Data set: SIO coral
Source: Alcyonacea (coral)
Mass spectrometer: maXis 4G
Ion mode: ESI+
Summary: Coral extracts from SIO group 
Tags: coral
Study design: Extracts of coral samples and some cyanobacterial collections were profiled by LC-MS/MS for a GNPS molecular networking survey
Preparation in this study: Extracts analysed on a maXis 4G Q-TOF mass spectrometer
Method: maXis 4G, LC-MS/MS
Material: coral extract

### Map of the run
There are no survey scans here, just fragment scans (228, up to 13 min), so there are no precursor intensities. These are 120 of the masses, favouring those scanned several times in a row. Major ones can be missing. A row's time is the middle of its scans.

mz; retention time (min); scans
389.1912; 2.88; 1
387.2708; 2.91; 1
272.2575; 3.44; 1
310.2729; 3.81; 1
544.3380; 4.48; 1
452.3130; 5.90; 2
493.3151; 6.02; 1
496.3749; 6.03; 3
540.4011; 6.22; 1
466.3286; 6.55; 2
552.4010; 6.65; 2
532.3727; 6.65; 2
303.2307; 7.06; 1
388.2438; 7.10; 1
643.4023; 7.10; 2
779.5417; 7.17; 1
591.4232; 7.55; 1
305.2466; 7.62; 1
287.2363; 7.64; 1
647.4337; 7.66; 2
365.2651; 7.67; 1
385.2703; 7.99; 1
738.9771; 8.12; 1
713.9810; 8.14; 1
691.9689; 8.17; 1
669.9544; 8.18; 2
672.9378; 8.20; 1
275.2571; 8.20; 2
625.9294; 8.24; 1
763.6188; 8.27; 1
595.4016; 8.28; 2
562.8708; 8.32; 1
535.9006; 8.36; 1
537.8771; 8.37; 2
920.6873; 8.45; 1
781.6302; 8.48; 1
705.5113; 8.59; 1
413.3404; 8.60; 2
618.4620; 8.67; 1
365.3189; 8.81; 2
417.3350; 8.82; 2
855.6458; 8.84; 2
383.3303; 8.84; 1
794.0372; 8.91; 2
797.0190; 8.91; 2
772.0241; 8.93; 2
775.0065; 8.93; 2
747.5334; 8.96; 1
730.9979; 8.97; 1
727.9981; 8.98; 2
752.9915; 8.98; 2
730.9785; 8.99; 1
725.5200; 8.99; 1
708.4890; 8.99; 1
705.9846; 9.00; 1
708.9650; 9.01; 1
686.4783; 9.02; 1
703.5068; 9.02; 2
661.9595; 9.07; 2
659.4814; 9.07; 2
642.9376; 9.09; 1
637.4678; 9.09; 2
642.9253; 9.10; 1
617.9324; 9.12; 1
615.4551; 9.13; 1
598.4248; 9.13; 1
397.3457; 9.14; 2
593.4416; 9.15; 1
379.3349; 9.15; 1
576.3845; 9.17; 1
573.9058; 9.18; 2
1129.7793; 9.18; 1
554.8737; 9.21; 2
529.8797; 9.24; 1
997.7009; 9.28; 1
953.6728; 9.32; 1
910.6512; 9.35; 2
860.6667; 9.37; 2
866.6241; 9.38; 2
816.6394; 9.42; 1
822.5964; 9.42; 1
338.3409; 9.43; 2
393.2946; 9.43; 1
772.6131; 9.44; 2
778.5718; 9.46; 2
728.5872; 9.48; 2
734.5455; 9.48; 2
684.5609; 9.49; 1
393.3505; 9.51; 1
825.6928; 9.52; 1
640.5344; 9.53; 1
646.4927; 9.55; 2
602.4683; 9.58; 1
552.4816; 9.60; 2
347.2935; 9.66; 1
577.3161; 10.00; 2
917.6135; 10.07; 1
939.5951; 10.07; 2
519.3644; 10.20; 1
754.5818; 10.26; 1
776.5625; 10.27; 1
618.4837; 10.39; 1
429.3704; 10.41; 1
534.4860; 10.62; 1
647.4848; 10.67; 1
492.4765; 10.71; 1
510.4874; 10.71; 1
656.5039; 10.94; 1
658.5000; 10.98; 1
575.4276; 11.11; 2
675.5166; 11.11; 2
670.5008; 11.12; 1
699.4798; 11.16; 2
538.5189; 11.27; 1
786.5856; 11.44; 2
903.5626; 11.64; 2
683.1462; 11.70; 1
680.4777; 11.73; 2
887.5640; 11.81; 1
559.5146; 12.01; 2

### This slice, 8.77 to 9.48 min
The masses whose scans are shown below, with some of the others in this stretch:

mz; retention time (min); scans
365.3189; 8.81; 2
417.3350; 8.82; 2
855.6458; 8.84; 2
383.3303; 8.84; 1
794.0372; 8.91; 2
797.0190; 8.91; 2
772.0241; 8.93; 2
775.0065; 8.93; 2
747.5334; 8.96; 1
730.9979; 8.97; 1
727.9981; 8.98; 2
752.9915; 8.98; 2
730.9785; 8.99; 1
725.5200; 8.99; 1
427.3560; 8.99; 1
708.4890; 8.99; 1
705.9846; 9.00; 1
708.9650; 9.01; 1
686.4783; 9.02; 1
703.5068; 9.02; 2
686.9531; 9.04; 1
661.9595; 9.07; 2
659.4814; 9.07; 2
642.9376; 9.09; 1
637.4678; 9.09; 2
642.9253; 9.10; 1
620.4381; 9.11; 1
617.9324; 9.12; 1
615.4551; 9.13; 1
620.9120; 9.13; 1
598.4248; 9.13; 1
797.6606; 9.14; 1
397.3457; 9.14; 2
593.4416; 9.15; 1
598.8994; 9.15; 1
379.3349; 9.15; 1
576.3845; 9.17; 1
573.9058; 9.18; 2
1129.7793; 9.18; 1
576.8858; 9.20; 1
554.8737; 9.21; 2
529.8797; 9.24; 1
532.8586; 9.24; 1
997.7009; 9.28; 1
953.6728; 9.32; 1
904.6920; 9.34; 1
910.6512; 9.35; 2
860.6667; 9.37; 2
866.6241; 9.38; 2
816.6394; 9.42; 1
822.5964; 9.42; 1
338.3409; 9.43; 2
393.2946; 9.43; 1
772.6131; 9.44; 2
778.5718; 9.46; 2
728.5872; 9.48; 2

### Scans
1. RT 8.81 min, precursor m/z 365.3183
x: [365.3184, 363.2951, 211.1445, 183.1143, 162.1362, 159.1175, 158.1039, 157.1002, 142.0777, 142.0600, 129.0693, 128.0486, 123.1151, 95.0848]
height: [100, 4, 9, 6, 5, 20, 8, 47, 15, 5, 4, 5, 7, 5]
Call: Ion formula probably C27H41+. Another ion of the same compound would help confirm this.
Annotated peaks: m/z 95.0848 C7H11+ | m/z 129.0693 C10H9+ | m/z 142.0777 C11H10+• | m/z 157.1002 C12H13+ | m/z 365.3184 C27H41+ precursor

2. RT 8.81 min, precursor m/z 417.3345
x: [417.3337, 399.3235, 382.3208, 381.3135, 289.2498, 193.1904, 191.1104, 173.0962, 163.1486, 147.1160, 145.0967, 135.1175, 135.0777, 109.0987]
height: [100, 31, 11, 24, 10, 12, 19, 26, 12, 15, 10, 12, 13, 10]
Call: Ion formula C27H45O3+; adduct and structure open.

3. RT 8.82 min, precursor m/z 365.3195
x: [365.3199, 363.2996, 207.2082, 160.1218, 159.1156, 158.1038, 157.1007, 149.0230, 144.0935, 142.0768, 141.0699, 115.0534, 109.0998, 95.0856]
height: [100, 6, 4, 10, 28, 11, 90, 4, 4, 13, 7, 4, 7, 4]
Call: Ion formula probably C27H41+.
Annotated peaks: m/z 95.0856 C7H11+ | m/z 109.0998 C8H13+ | m/z 115.0534 C9H7+ | m/z 141.0699 C11H9+ | m/z 142.0768 C11H10+• | m/z 157.1007 C12H13+ | m/z 159.1156 C12H15+ | m/z 365.3199 C27H41+ precursor

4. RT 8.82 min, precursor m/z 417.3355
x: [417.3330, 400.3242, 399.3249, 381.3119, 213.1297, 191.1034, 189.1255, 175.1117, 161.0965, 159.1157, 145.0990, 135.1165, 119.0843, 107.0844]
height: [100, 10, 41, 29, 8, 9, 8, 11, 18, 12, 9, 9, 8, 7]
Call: Ion formula C27H45O3+; adduct and structure open.

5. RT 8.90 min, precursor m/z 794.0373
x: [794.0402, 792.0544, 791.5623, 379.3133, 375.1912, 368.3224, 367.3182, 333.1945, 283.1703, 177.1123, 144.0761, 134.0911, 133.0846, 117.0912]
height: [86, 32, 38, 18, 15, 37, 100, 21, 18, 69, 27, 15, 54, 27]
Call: Small ions: 144.0761 C5H10N3O2+, 117.0912 C6H13O2+.

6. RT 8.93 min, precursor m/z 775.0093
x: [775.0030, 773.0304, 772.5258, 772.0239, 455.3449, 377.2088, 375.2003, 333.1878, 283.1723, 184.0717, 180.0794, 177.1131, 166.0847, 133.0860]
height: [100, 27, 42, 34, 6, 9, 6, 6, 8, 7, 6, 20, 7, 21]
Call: Small ions: 133.0860 C6H13O3+. Often a marker: 133.0860 (polyethylene glycol unit); isomers are possible.

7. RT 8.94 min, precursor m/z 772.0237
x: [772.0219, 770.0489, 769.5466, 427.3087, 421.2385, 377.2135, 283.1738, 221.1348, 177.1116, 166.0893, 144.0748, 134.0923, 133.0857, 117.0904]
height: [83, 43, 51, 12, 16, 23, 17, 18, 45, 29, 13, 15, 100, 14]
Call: Small ions: 133.0857 C6H13O3+. Often a marker: 133.0857 (polyethylene glycol unit); isomers are possible.

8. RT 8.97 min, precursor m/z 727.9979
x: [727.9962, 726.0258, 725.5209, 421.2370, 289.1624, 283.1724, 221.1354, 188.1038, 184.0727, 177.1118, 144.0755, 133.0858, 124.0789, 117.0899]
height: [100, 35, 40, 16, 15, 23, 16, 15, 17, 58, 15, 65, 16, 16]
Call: Small ions: 144.0755 C5H10N3O2+, 133.0858 C6H13O3+. Often a marker: 133.0858 (polyethylene glycol unit); isomers are possible.

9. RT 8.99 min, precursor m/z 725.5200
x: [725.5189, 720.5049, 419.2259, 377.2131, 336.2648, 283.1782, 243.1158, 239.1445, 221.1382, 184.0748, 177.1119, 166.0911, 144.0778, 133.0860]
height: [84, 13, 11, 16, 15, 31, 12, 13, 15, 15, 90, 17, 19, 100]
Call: Small ions: 133.0860 C6H13O3+. Often a marker: 133.0860 (polyethylene glycol unit); isomers are possible.

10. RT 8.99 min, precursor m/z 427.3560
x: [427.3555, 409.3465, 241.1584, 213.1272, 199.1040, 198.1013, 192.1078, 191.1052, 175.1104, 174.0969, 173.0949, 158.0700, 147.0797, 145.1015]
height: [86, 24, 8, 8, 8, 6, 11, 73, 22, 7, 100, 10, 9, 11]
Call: C29H47O2+; most likely C29H46O2 as [M+H]+. No structure assigned. Class: Steroids and steroid derivatives.
Annotated peaks: m/z 145.1015 C11H13+ | m/z 147.0797 C10H11O+ | m/z 173.0949 C12H13O+ | m/z 175.1104 C12H15O+ | m/z 191.1052 C12H15O2+ | m/z 213.1272 C15H17O+ | m/z 241.1584 C17H21O+ | m/z 409.3465 C29H45O+ | m/z 427.3555 C29H47O2+ precursor
Possible structures for C29H46O2 [M+H]+ (probability): CCC(CCC(C)C1CCC2C3=C(CCC21C)C1(C)CCC(O)CC1=CC3=O)C(C)C (0.31) | other (0.69)

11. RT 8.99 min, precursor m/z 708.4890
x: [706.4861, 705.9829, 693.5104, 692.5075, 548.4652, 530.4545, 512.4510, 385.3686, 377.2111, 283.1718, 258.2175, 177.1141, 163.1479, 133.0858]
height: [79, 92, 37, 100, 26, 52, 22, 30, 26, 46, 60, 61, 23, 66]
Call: Small ions: 163.1479 C12H19+, 133.0858 C6H13O3+. Often a marker: 133.0858 (polyethylene glycol unit); isomers are possible.

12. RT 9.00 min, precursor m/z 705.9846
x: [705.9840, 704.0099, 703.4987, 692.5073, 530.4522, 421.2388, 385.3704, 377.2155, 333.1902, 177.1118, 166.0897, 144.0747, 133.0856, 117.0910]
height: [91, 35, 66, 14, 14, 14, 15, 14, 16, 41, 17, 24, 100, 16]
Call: Small ions: 133.0856 C6H13O3+, 117.0910 C6H13O2+. Often a marker: 133.0856 (polyethylene glycol unit); isomers are possible.

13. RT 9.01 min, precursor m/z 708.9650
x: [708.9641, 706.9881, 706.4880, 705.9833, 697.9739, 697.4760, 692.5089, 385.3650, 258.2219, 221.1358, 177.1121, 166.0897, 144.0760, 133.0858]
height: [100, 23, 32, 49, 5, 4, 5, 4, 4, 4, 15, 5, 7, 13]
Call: Small ions: 144.0760 C5H10N3O2+, 133.0858 C6H13O3+. Often a marker: 133.0858 (polyethylene glycol unit); isomers are possible.

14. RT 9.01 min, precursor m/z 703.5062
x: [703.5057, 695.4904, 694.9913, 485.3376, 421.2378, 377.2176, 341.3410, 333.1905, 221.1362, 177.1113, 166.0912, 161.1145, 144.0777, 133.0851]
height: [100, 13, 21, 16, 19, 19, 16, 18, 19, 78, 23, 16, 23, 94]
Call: No annotation.

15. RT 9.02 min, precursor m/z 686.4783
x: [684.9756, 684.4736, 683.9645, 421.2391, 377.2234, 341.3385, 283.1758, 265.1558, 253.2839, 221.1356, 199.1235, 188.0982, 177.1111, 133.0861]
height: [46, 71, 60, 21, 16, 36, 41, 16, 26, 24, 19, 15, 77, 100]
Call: Small ions: 133.0861 C6H13O3+. Often a marker: 133.0861 (polyethylene glycol unit); isomers are possible.

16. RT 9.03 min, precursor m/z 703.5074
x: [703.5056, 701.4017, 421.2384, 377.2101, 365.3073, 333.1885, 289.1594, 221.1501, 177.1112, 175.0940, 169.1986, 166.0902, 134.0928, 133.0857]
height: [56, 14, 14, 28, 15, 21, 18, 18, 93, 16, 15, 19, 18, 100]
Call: Small ions: 133.0857 C6H13O3+. Often a marker: 133.0857 (polyethylene glycol unit); isomers are possible.

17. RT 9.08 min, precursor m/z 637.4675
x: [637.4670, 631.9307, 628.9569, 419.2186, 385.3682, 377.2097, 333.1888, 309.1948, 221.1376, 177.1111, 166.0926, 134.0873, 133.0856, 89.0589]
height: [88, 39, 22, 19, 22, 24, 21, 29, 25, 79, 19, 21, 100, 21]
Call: Small ions: 133.0856 C6H13O3+, 89.0589 C4H9O2+. Often a marker: 133.0856 (polyethylene glycol unit), 89.0589 (polyethylene glycol unit); isomers are possible.

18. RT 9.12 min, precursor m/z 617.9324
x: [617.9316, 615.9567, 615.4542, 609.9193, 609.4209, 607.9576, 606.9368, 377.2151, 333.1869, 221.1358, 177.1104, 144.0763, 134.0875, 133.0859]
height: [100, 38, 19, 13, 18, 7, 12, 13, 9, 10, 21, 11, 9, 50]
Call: Small ions: 144.0763 C5H10N3O2+, 133.0859 C6H13O3+. Often a marker: 133.0859 (polyethylene glycol unit); isomers are possible.

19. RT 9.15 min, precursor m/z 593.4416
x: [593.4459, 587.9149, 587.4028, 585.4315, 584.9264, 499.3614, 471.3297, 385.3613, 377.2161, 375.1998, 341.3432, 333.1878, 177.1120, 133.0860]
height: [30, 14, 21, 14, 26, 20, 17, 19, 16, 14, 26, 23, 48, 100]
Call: Ion formula probably C35H61O7+.

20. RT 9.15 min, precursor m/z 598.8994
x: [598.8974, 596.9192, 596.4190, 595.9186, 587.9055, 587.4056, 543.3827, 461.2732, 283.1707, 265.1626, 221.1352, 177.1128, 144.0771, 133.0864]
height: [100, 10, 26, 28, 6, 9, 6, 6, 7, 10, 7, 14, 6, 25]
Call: Not annotated.

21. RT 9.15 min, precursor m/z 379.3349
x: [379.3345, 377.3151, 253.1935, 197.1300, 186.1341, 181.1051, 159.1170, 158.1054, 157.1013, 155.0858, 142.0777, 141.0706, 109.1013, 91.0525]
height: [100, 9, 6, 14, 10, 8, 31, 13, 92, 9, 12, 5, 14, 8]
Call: Ion formula probably C28H43+.
Annotated peaks: m/z 109.1013 C8H13+ | m/z 142.0777 C11H10+• | m/z 155.0858 C12H11+ | m/z 157.1013 C12H13+ | m/z 159.1170 C12H15+ | m/z 253.1935 C19H25+ | m/z 379.3345 C28H43+ precursor
Possible structures (probability): Cc1c2c(cc3c1CCC1(C)C3CCC1C(C)CCC(C)C(C)C)CC(O)CC2 as [M+H-H2O]+ (0.07) | Cc1c2c(cc3c1CCC1(C)C3CCC1C(C)CCC(C)C(C)C)CCC=C2 as [M+H]+ (0.06) | other (0.87)

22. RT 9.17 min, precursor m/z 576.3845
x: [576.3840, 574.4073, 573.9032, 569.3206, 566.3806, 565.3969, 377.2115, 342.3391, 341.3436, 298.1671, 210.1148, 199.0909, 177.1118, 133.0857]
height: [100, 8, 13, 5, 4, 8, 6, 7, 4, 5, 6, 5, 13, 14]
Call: Small ions: 133.0857 C6H13O3+. Often a marker: 133.0857 (polyethylene glycol unit); isomers are possible.

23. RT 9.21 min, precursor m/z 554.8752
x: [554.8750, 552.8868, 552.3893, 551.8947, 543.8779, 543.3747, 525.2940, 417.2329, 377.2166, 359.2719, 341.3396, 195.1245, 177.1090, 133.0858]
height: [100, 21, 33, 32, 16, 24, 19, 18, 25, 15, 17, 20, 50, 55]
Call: Small ions: 133.0858 C6H13O3+. Often a marker: 133.0858 (polyethylene glycol unit); isomers are possible.

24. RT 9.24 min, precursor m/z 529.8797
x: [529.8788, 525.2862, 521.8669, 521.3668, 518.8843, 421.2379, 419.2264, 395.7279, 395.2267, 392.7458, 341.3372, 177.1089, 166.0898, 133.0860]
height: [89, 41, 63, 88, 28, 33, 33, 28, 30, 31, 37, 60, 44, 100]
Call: Small ions: 133.0860 C6H13O3+. Often a marker: 133.0860 (polyethylene glycol unit); isomers are possible.

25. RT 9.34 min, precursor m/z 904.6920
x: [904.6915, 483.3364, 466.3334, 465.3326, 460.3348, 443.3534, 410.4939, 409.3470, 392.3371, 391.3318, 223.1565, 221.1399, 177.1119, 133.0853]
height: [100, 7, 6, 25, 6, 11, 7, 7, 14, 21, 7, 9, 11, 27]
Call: Not annotated.

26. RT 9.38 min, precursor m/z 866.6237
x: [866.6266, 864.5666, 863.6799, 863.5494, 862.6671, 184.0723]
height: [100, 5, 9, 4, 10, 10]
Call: Ion formula probably C49H89NO9P+.

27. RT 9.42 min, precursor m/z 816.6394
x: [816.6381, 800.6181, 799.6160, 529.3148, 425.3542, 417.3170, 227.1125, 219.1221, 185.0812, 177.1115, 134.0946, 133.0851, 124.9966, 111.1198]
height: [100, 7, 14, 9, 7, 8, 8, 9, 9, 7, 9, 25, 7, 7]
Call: Ion formula probably C42H90NO13+.

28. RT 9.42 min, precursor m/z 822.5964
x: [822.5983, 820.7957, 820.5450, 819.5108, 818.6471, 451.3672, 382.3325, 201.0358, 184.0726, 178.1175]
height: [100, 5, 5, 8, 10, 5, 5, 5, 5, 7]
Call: The ion is best explained as C47H85NO8P+.
Annotated peaks: m/z 184.0726 C5H15NO4P+ | m/z 822.5983 C47H85NO8P+ precursor

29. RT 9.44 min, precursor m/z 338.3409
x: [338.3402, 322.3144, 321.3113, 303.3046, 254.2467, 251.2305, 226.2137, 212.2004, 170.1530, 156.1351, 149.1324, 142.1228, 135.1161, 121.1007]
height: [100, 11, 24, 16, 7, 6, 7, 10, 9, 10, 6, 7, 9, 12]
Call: Ion formula C22H44NO+; adduct and structure open.

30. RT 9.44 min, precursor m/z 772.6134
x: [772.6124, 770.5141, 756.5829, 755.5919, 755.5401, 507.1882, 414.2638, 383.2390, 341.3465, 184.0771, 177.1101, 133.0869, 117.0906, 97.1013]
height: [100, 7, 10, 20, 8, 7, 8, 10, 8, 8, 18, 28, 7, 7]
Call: Ion formula probably C40H86NO12+.

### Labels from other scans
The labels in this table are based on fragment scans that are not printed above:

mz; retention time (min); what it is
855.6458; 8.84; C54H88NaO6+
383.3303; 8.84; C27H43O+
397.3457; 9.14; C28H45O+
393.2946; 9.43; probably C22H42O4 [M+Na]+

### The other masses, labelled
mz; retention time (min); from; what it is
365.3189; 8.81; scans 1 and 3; tentatively C27H41+
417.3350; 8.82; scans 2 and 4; probably C27H45O3+
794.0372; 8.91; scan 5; unlabelled
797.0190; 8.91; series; likely an ethoxylated polymer, one of a series 44.026 Da apart in neutral mass
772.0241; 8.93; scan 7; unlabelled
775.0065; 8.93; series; likely an ethoxylated polymer, one of a series 44.026 Da apart in neutral mass
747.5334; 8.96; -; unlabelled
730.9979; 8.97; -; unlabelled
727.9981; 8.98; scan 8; unlabelled
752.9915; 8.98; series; likely an ethoxylated polymer, one of a series 44.026 Da apart in neutral mass
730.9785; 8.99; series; likely an ethoxylated polymer, one of a series 44.026 Da apart in neutral mass
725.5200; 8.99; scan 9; unlabelled
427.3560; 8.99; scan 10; probably C29H46O2 [M+H]+
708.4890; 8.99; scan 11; unlabelled
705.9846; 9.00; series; likely an ethoxylated polymer, one of a series 44.026 Da apart in neutral mass
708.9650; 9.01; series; likely an ethoxylated polymer, one of a series 44.026 Da apart in neutral mass
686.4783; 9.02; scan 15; unlabelled
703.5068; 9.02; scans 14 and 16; unlabelled
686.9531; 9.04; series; likely an ethoxylated polymer, one of a series 44.026 Da apart in neutral mass
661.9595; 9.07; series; likely an ethoxylated polymer, one of a series 44.026 Da apart in neutral mass
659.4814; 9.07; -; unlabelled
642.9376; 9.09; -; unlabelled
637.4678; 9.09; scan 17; unlabelled
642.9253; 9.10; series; likely an ethoxylated polymer, one of a series 44.026 Da apart in neutral mass
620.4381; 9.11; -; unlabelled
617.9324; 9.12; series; likely an ethoxylated polymer, one of a series 44.026 Da apart in neutral mass
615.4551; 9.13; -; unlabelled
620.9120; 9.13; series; likely an ethoxylated polymer, one of a series 44.026 Da apart in neutral mass
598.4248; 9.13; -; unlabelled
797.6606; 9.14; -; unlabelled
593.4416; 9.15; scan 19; tentatively C35H61O7+
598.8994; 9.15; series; likely an ethoxylated polymer, one of a series 44.026 Da apart in neutral mass
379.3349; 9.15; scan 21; tentatively C28H43+
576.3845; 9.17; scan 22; unlabelled
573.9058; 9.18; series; likely an ethoxylated polymer, one of a series 44.026 Da apart in neutral mass
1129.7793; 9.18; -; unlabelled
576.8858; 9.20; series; likely an ethoxylated polymer, one of a series 44.026 Da apart in neutral mass
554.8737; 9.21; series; likely an ethoxylated polymer, one of a series 44.026 Da apart in neutral mass
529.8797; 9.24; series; likely an ethoxylated polymer, one of a series 44.026 Da apart in neutral mass
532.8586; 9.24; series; likely an ethoxylated polymer, one of a series 44.026 Da apart in neutral mass
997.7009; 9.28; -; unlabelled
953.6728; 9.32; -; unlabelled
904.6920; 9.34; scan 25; unlabelled
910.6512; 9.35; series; likely an ethoxylated polymer, one of a series 44.026 Da apart in neutral mass
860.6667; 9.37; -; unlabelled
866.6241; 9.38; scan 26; tentatively C49H89NO9P+, in a PEG-type series, so probably a contaminant
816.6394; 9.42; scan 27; tentatively C42H90NO13+
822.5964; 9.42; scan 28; C47H85NO8P+, in a PEG-type series, so probably a contaminant
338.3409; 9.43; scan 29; probably C22H44NO+
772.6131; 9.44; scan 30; tentatively C40H86NO12+
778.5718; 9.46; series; likely an ethoxylated polymer, one of a series 44.026 Da apart in neutral mass
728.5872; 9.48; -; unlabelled